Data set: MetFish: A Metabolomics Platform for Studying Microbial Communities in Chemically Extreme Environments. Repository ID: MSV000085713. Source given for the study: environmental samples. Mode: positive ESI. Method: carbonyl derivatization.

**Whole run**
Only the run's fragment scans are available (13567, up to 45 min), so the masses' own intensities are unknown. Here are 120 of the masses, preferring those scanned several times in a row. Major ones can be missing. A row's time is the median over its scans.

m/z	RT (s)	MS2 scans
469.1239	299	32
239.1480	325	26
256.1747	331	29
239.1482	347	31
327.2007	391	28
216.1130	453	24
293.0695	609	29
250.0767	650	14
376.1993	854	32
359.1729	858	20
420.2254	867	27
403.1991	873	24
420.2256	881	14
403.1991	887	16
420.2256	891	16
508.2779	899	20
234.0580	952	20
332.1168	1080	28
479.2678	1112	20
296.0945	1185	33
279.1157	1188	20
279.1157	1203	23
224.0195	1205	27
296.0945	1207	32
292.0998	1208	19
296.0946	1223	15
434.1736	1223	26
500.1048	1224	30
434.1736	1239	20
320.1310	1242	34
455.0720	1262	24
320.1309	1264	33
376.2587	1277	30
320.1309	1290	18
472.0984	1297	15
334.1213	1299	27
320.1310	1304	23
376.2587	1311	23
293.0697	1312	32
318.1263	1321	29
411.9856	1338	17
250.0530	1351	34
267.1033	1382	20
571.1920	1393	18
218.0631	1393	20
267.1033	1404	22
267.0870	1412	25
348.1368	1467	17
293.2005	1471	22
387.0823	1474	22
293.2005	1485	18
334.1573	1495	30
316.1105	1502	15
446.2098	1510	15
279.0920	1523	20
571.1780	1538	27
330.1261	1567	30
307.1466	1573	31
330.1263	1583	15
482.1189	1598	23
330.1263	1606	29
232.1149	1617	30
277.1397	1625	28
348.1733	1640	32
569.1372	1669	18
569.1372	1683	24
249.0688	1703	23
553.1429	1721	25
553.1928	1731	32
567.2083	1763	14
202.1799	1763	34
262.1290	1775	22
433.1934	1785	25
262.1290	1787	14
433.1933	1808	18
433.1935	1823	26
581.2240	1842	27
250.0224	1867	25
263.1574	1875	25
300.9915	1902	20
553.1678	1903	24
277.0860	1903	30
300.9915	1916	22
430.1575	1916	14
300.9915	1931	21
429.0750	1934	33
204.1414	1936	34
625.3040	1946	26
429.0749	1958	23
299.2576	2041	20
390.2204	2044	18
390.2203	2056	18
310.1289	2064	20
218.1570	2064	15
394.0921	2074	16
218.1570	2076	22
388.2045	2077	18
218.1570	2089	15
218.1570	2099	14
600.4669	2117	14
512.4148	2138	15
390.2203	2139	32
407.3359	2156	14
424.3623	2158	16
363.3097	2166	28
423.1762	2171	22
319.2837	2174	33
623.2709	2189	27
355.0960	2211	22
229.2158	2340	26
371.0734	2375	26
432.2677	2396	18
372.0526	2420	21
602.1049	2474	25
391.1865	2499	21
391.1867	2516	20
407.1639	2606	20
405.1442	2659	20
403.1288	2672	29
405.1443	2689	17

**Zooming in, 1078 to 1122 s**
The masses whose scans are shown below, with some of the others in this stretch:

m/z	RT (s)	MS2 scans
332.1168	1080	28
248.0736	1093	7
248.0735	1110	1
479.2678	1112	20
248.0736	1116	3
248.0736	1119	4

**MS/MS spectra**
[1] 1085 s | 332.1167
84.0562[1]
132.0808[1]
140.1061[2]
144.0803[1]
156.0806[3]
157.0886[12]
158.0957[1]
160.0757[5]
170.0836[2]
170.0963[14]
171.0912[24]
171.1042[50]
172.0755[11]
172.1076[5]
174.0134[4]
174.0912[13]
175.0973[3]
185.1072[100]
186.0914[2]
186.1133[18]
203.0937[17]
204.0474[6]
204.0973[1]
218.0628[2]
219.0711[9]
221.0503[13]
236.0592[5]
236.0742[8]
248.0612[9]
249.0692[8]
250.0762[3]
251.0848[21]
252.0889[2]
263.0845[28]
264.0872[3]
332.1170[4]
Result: Ion C15H18N5O2S+, likely [M+H]+ of C15H17N5O2S; structure open. Class: Naphthalenes.
Peak formulas, by exact mass: m/z 160.0757 C10H10NO+ (C5H8N4OS lost); m/z 170.0963 C12H12N+ (C3H6N4O2S lost); m/z 172.0755 C11H10NO+ (C4H8N4OS lost); m/z 185.1072 C12H13N2+ (C3H5N3O2S lost); m/z 203.0937 C10H11N4O+ (C5H7NOS lost); m/z 204.0474 C11H10NOS+ (C4H8N4O lost); m/z 219.0711 C10H11N4S+ (C5H7NO2 lost); m/z 221.0503 C9H9N4OS+ (C6H9NO lost); m/z 236.0742 C12H14NO2S+ (C3H4N4 lost); m/z 248.0612 C10H10N5OS+ (C5H8O lost); m/z 249.0692 C12H13N2O2S+ (C3H5N3 lost); m/z 263.0845 C13H15N2O2S+ (C2H3N3 lost); m/z 332.1170 C15H18N5O2S+ (precursor)

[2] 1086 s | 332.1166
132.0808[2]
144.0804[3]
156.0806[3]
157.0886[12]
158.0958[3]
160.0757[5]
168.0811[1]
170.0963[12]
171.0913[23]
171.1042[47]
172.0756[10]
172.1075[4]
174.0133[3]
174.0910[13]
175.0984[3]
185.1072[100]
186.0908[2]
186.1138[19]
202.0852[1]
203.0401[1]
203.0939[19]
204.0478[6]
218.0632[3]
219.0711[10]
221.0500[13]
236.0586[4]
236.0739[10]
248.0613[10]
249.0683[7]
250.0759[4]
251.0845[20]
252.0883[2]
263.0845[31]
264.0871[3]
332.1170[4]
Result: Ion C15H18N5O2S+, likely [M+H]+ of C15H17N5O2S; structure open.
Peak formulas, by exact mass: m/z 160.0757 C10H10NO+ (C5H8N4OS lost); m/z 170.0963 C12H12N+ (C3H6N4O2S lost); m/z 172.0756 C11H10NO+ (C4H8N4OS lost); m/z 185.1072 C12H13N2+ (C3H5N3O2S lost); m/z 203.0939 C10H11N4O+ (C5H7NOS lost); m/z 204.0478 C11H10NOS+ (C4H8N4O lost); m/z 219.0711 C10H11N4S+ (C5H7NO2 lost); m/z 221.0500 C9H9N4OS+ (C6H9NO lost); m/z 248.0613 C10H10N5OS+ (C5H8O lost); m/z 249.0683 C12H13N2O2S+ (C3H5N3 lost); m/z 263.0845 C13H15N2O2S+ (C2H3N3 lost); m/z 332.1170 C15H18N5O2S+ (precursor)

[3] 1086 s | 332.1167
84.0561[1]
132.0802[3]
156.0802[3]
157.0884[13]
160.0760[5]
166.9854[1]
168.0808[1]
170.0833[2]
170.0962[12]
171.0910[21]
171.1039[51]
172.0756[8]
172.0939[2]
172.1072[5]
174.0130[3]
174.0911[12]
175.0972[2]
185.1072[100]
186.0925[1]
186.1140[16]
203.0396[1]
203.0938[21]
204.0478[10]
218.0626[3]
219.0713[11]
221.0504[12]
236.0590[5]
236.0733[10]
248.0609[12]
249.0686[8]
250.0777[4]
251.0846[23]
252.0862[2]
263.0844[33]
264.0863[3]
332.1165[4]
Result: Ion C15H18N5O2S+, likely [M+H]+ of C15H17N5O2S; structure open. Class: Naphthalenes.
Peak formulas, by exact mass: m/z 160.0760 C10H10NO+ (C5H8N4OS lost); m/z 170.0962 C12H12N+ (C3H6N4O2S lost); m/z 172.0756 C11H10NO+ (C4H8N4OS lost); m/z 185.1072 C12H13N2+ (C3H5N3O2S lost); m/z 203.0938 C10H11N4O+ (C5H7NOS lost); m/z 204.0478 C11H10NOS+ (C4H8N4O lost); m/z 219.0713 C10H11N4S+ (C5H7NO2 lost); m/z 221.0504 C9H9N4OS+ (C6H9NO lost); m/z 248.0609 C10H10N5OS+ (C5H8O lost); m/z 249.0686 C12H13N2O2S+ (C3H5N3 lost); m/z 263.0844 C13H15N2O2S+ (C2H3N3 lost); m/z 332.1165 C15H18N5O2S+ (precursor)

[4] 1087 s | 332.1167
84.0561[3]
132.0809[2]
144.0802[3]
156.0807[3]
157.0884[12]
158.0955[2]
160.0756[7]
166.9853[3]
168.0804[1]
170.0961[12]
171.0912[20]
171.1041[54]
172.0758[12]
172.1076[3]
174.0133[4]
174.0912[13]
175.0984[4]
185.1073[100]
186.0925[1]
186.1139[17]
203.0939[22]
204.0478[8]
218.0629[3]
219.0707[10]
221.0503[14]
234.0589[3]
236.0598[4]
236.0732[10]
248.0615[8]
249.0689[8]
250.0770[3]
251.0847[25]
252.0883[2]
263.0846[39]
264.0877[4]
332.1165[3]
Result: Ion C15H18N5O2S+, likely [M+H]+ of C15H17N5O2S; structure open. Class: Naphthalenes.
Peak formulas, by exact mass: m/z 160.0756 C10H10NO+ (C5H8N4OS lost); m/z 170.0961 C12H12N+ (C3H6N4O2S lost); m/z 172.0758 C11H10NO+ (C4H8N4OS lost); m/z 185.1073 C12H13N2+ (C3H5N3O2S lost); m/z 203.0939 C10H11N4O+ (C5H7NOS lost); m/z 204.0478 C11H10NOS+ (C4H8N4O lost); m/z 219.0707 C10H11N4S+ (C5H7NO2 lost); m/z 221.0503 C9H9N4OS+ (C6H9NO lost); m/z 248.0615 C10H10N5OS+ (C5H8O lost); m/z 249.0689 C12H13N2O2S+ (C3H5N3 lost); m/z 263.0846 C13H15N2O2S+ (C2H3N3 lost); m/z 332.1165 C15H18N5O2S+ (precursor)

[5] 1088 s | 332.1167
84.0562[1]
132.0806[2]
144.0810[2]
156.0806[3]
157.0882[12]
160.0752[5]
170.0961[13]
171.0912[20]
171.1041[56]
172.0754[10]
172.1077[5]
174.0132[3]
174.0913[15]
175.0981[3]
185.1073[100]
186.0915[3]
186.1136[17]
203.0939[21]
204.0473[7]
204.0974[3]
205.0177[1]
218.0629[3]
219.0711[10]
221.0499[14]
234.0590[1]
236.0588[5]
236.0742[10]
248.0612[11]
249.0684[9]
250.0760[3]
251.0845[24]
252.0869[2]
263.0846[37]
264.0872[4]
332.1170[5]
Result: Ion C15H18N5O2S+, likely [M+H]+ of C15H17N5O2S; structure open.
Peak formulas, by exact mass: m/z 160.0752 C10H10NO+ (C5H8N4OS lost); m/z 170.0961 C12H12N+ (C3H6N4O2S lost); m/z 172.0754 C11H10NO+ (C4H8N4OS lost); m/z 185.1073 C12H13N2+ (C3H5N3O2S lost); m/z 203.0939 C10H11N4O+ (C5H7NOS lost); m/z 219.0711 C10H11N4S+ (C5H7NO2 lost); m/z 221.0499 C9H9N4OS+ (C6H9NO lost); m/z 236.0742 C12H14NO2S+ (C3H4N4 lost); m/z 248.0612 C10H10N5OS+ (C5H8O lost); m/z 249.0684 C12H13N2O2S+ (C3H5N3 lost); m/z 263.0846 C13H15N2O2S+ (C2H3N3 lost); m/z 332.1170 C15H18N5O2S+ (precursor)

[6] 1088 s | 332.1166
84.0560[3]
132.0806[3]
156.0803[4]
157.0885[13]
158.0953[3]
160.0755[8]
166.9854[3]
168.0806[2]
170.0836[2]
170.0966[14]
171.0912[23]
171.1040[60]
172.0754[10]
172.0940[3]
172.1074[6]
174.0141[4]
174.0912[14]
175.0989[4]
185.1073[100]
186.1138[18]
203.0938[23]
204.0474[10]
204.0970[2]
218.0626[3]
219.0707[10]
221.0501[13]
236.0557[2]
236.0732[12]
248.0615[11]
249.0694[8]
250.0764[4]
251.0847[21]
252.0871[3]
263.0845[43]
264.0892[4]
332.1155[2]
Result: Ion C15H18N5O2S+, likely [M+H]+ of C15H17N5O2S; structure open. Class: Naphthalenes.
Peak formulas, by exact mass: m/z 160.0755 C10H10NO+ (C5H8N4OS lost); m/z 170.0966 C12H12N+ (C3H6N4O2S lost); m/z 172.0754 C11H10NO+ (C4H8N4OS lost); m/z 185.1073 C12H13N2+ (C3H5N3O2S lost); m/z 203.0938 C10H11N4O+ (C5H7NOS lost); m/z 204.0474 C11H10NOS+ (C4H8N4O lost); m/z 219.0707 C10H11N4S+ (C5H7NO2 lost); m/z 221.0501 C9H9N4OS+ (C6H9NO lost); m/z 248.0615 C10H10N5OS+ (C5H8O lost); m/z 249.0694 C12H13N2O2S+ (C3H5N3 lost); m/z 250.0764 C10H12N5OS+ (C5H6O lost); m/z 263.0845 C13H15N2O2S+ (C2H3N3 lost); m/z 332.1155 C15H18N5O2S+ (precursor)

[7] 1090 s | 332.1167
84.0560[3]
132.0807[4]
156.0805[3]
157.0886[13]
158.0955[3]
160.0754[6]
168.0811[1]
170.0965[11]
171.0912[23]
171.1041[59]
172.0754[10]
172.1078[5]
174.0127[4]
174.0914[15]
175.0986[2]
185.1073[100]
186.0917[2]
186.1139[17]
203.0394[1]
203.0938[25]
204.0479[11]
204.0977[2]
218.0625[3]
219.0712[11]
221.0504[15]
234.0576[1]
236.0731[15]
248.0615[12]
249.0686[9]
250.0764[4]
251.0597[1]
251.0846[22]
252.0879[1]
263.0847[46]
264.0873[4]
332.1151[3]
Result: Ion C15H18N5O2S+, likely [M+H]+ of C15H17N5O2S; structure open. Class: Naphthalenes.
Peak formulas, by exact mass: m/z 132.0807 C9H10N+; m/z 160.0754 C10H10NO+ (C5H8N4OS lost); m/z 170.0965 C12H12N+ (C3H6N4O2S lost); m/z 172.0754 C11H10NO+ (C4H8N4OS lost); m/z 185.1073 C12H13N2+ (C3H5N3O2S lost); m/z 203.0938 C10H11N4O+ (C5H7NOS lost); m/z 204.0479 C11H10NOS+ (C4H8N4O lost); m/z 219.0712 C10H11N4S+ (C5H7NO2 lost); m/z 221.0504 C9H9N4OS+ (C6H9NO lost); m/z 248.0615 C10H10N5OS+ (C5H8O lost); m/z 249.0686 C12H13N2O2S+ (C3H5N3 lost); m/z 263.0847 C13H15N2O2S+ (C2H3N3 lost); m/z 332.1151 C15H18N5O2S+ (precursor)

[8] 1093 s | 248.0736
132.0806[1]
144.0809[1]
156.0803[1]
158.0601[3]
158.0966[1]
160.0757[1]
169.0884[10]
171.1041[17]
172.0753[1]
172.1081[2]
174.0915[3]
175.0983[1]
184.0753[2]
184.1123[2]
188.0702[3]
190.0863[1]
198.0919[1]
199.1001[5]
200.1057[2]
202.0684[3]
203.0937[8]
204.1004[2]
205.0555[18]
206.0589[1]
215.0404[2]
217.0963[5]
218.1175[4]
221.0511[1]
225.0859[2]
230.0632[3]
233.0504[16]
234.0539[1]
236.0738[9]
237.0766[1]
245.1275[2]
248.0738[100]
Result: Ion C13H14NO2S+, likely [M+H]+ of C13H13NO2S; structure open.
Peak formulas, by exact mass: m/z 132.0806 C9H10N+ (C4H4O2S lost); m/z 144.0809 C10H10N+ (C3H4O2S lost); m/z 156.0803 C11H10N+ (C2H4O2S lost); m/z 158.0601 C10H8NO+ (C3H6OS lost); m/z 158.0966 C11H12N+ (C2H2O2S lost); m/z 160.0757 C10H10NO+ (C3H4OS lost); m/z 172.0753 C11H10NO+ (C2H4OS lost); m/z 184.0753 C12H10NO+ (CH4OS lost); m/z 184.1123 C13H14N+ (O2S lost); m/z 188.0702 C11H10NO2+ (C2H4S lost); m/z 190.0863 C11H12NO2+ (C2H2S lost); m/z 198.0919 C13H12NO+ (H2OS lost); m/z 202.0684 C12H12NS+ (CH2O2 lost); m/z 230.0632 C13H12NOS+ (H2O lost); m/z 248.0738 C13H14NO2S+ (precursor)

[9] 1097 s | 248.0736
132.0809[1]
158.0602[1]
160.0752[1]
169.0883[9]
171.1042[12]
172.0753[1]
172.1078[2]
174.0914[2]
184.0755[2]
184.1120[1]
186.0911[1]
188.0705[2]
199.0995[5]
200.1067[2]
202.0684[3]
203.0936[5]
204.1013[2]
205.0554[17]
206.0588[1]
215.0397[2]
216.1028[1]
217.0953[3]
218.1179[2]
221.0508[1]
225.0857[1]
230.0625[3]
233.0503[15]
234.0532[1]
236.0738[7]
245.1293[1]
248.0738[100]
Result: The ion is C13H14NO2S+.
Peak formulas, by exact mass: m/z 132.0809 C9H10N+ (C4H4O2S lost); m/z 158.0602 C10H8NO+ (C3H6OS lost); m/z 160.0752 C10H10NO+ (C3H4OS lost); m/z 184.0755 C12H10NO+ (CH4OS lost); m/z 184.1120 C13H14N+ (O2S lost); m/z 186.0911 C12H12NO+ (CH2OS lost); m/z 188.0705 C11H10NO2+ (C2H4S lost); m/z 200.1067 C13H14NO+ (OS lost); m/z 202.0684 C12H12NS+ (CH2O2 lost); m/z 204.1013 C12H14NO2+ (CS lost); m/z 230.0625 C13H12NOS+ (H2O lost); m/z 248.0738 C13H14NO2S+ (precursor)

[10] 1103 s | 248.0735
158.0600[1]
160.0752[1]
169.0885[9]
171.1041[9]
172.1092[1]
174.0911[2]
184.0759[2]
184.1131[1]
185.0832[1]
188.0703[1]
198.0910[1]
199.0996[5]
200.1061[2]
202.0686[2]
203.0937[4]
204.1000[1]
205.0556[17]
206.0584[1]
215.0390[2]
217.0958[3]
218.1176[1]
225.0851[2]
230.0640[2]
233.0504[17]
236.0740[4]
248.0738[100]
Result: Ion C13H14NO2S+, likely [M+H]+ of C13H13NO2S; structure open.
Peak formulas, by exact mass: m/z 158.0600 C10H8NO+ (C3H6OS lost); m/z 160.0752 C10H10NO+ (C3H4OS lost); m/z 184.0759 C12H10NO+ (CH4OS lost); m/z 184.1131 C13H14N+ (O2S lost); m/z 188.0703 C11H10NO2+ (C2H4S lost); m/z 200.1061 C13H14NO+ (OS lost); m/z 202.0686 C12H12NS+ (CH2O2 lost); m/z 230.0640 C13H12NOS+ (H2O lost); m/z 248.0738 C13H14NO2S+ (precursor)

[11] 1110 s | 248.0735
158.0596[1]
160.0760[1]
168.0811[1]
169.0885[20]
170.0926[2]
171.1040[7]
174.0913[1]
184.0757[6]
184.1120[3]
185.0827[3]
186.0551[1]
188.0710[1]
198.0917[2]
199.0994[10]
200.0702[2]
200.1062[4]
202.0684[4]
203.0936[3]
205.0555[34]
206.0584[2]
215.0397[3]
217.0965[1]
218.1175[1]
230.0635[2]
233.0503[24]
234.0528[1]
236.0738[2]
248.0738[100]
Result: Ion C13H14NO2S+, likely [M+H]+ of C13H13NO2S; structure open.
Peak formulas, by exact mass: m/z 184.0757 C12H10NO+ (CH4OS lost); m/z 184.1120 C13H14N+ (O2S lost); m/z 186.0551 C11H8NO2+ (C2H6S lost); m/z 188.0710 C11H10NO2+ (C2H4S lost); m/z 198.0917 C13H12NO+ (H2OS lost); m/z 200.0702 C12H10NO2+ (CH4S lost); m/z 200.1062 C13H14NO+ (OS lost); m/z 202.0684 C12H12NS+ (CH2O2 lost); m/z 230.0635 C13H12NOS+ (H2O lost); m/z 248.0738 C13H14NO2S+ (precursor)

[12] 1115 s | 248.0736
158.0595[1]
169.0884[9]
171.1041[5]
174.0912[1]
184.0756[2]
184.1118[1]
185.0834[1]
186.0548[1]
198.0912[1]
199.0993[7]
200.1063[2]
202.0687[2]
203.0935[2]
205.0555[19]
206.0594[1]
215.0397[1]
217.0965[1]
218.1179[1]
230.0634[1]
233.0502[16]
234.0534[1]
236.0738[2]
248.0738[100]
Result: Ion C13H14NO2S+, likely [M+H]+ of C13H13NO2S; structure open.
Peak formulas, by exact mass: m/z 184.0756 C12H10NO+ (CH4OS lost); m/z 184.1118 C13H14N+ (O2S lost); m/z 186.0548 C11H8NO2+ (C2H6S lost); m/z 198.0912 C13H12NO+ (H2OS lost); m/z 200.1063 C13H14NO+ (OS lost); m/z 202.0687 C12H12NS+ (CH2O2 lost); m/z 230.0634 C13H12NOS+ (H2O lost); m/z 248.0738 C13H14NO2S+ (precursor)

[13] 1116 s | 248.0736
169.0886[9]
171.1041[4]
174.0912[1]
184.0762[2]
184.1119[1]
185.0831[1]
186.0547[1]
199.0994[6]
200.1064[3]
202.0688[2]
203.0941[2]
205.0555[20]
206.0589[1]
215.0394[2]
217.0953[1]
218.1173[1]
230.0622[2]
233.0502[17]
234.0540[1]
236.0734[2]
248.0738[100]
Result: Ion C13H14NO2S+, likely [M+H]+ of C13H13NO2S; structure open.
Peak formulas, by exact mass: m/z 184.0762 C12H10NO+ (CH4OS lost); m/z 184.1119 C13H14N+ (O2S lost); m/z 186.0547 C11H8NO2+ (C2H6S lost); m/z 200.1064 C13H14NO+ (OS lost); m/z 202.0688 C12H12NS+ (CH2O2 lost); m/z 230.0622 C13H12NOS+ (H2O lost); m/z 248.0738 C13H14NO2S+ (precursor)

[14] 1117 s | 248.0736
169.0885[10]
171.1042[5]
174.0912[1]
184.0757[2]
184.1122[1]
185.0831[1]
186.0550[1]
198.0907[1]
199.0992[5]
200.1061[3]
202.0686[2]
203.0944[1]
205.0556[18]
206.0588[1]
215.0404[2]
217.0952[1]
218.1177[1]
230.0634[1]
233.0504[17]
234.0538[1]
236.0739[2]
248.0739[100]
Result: Ion C13H14NO2S+, likely [M+H]+ of C13H13NO2S; structure open.
Peak formulas, by exact mass: m/z 184.0757 C12H10NO+ (CH4OS lost); m/z 184.1122 C13H14N+ (O2S lost); m/z 198.0907 C13H12NO+ (H2OS lost); m/z 200.1061 C13H14NO+ (OS lost); m/z 202.0686 C12H12NS+ (CH2O2 lost); m/z 230.0634 C13H12NOS+ (H2O lost); m/z 248.0739 C13H14NO2S+ (precursor)

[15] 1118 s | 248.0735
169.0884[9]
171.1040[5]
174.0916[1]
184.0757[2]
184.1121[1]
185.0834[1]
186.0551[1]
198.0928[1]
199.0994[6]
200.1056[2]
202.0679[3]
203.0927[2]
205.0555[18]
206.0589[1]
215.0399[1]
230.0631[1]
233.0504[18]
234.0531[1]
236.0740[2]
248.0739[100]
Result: Ion C13H14NO2S+, likely [M+H]+ of C13H13NO2S; structure open.
Peak formulas, by exact mass: m/z 184.0757 C12H10NO+ (CH4OS lost); m/z 184.1121 C13H14N+ (O2S lost); m/z 186.0551 C11H8NO2+ (C2H6S lost); m/z 202.0679 C12H12NS+ (CH2O2 lost); m/z 230.0631 C13H12NOS+ (H2O lost); m/z 248.0739 C13H14NO2S+ (precursor)

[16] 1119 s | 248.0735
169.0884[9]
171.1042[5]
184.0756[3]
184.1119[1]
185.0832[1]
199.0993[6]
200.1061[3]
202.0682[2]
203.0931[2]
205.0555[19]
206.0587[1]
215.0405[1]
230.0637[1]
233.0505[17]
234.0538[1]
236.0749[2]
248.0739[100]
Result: Ion C13H14NO2S+, likely [M+H]+ of C13H13NO2S; structure open.
Peak formulas, by exact mass: m/z 184.0756 C12H10NO+ (CH4OS lost); m/z 184.1119 C13H14N+ (O2S lost); m/z 200.1061 C13H14NO+ (OS lost); m/z 202.0682 C12H12NS+ (CH2O2 lost); m/z 230.0637 C13H12NOS+ (H2O lost); m/z 248.0739 C13H14NO2S+ (precursor)

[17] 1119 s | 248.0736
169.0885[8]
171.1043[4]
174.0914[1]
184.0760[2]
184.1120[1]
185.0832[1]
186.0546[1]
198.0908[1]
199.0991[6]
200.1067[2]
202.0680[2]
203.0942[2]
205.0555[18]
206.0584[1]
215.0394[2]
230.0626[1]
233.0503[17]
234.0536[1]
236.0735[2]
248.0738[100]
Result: Ion C13H14NO2S+, likely [M+H]+ of C13H13NO2S; structure open.
Peak formulas, by exact mass: m/z 184.0760 C12H10NO+ (CH4OS lost); m/z 184.1120 C13H14N+ (O2S lost); m/z 186.0546 C11H8NO2+ (C2H6S lost); m/z 200.1067 C13H14NO+ (OS lost); m/z 202.0680 C12H12NS+ (CH2O2 lost); m/z 230.0626 C13H12NOS+ (H2O lost); m/z 248.0738 C13H14NO2S+ (precursor)

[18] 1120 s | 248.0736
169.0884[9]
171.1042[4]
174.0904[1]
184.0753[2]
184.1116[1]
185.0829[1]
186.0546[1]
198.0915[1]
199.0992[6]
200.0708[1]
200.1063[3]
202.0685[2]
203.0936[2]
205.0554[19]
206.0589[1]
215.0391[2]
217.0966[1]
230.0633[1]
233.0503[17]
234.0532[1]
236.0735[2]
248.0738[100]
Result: Ion C13H14NO2S+, likely [M+H]+ of C13H13NO2S; structure open.
Peak formulas, by exact mass: m/z 184.0753 C12H10NO+ (CH4OS lost); m/z 184.1116 C13H14N+ (O2S lost); m/z 186.0546 C11H8NO2+ (C2H6S lost); m/z 198.0915 C13H12NO+ (H2OS lost); m/z 200.1063 C13H14NO+ (OS lost); m/z 202.0685 C12H12NS+ (CH2O2 lost); m/z 230.0633 C13H12NOS+ (H2O lost); m/z 248.0738 C13H14NO2S+ (precursor)

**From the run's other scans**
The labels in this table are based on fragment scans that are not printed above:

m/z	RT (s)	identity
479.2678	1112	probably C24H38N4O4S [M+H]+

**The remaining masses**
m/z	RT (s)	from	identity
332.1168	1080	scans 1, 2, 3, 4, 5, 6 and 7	probably C15H17N5O2S [M+H]+
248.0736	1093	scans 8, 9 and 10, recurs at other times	probably C13H13NO2S [M+H]+ (perhaps background, or a peak's tail)
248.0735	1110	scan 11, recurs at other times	probably C13H13NO2S [M+H]+ (perhaps background, or a peak's tail)
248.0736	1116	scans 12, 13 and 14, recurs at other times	probably C13H13NO2S [M+H]+ (perhaps background, or a peak's tail)
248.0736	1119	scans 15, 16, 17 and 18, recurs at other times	probably C13H13NO2S [M+H]+ (perhaps background, or a peak's tail)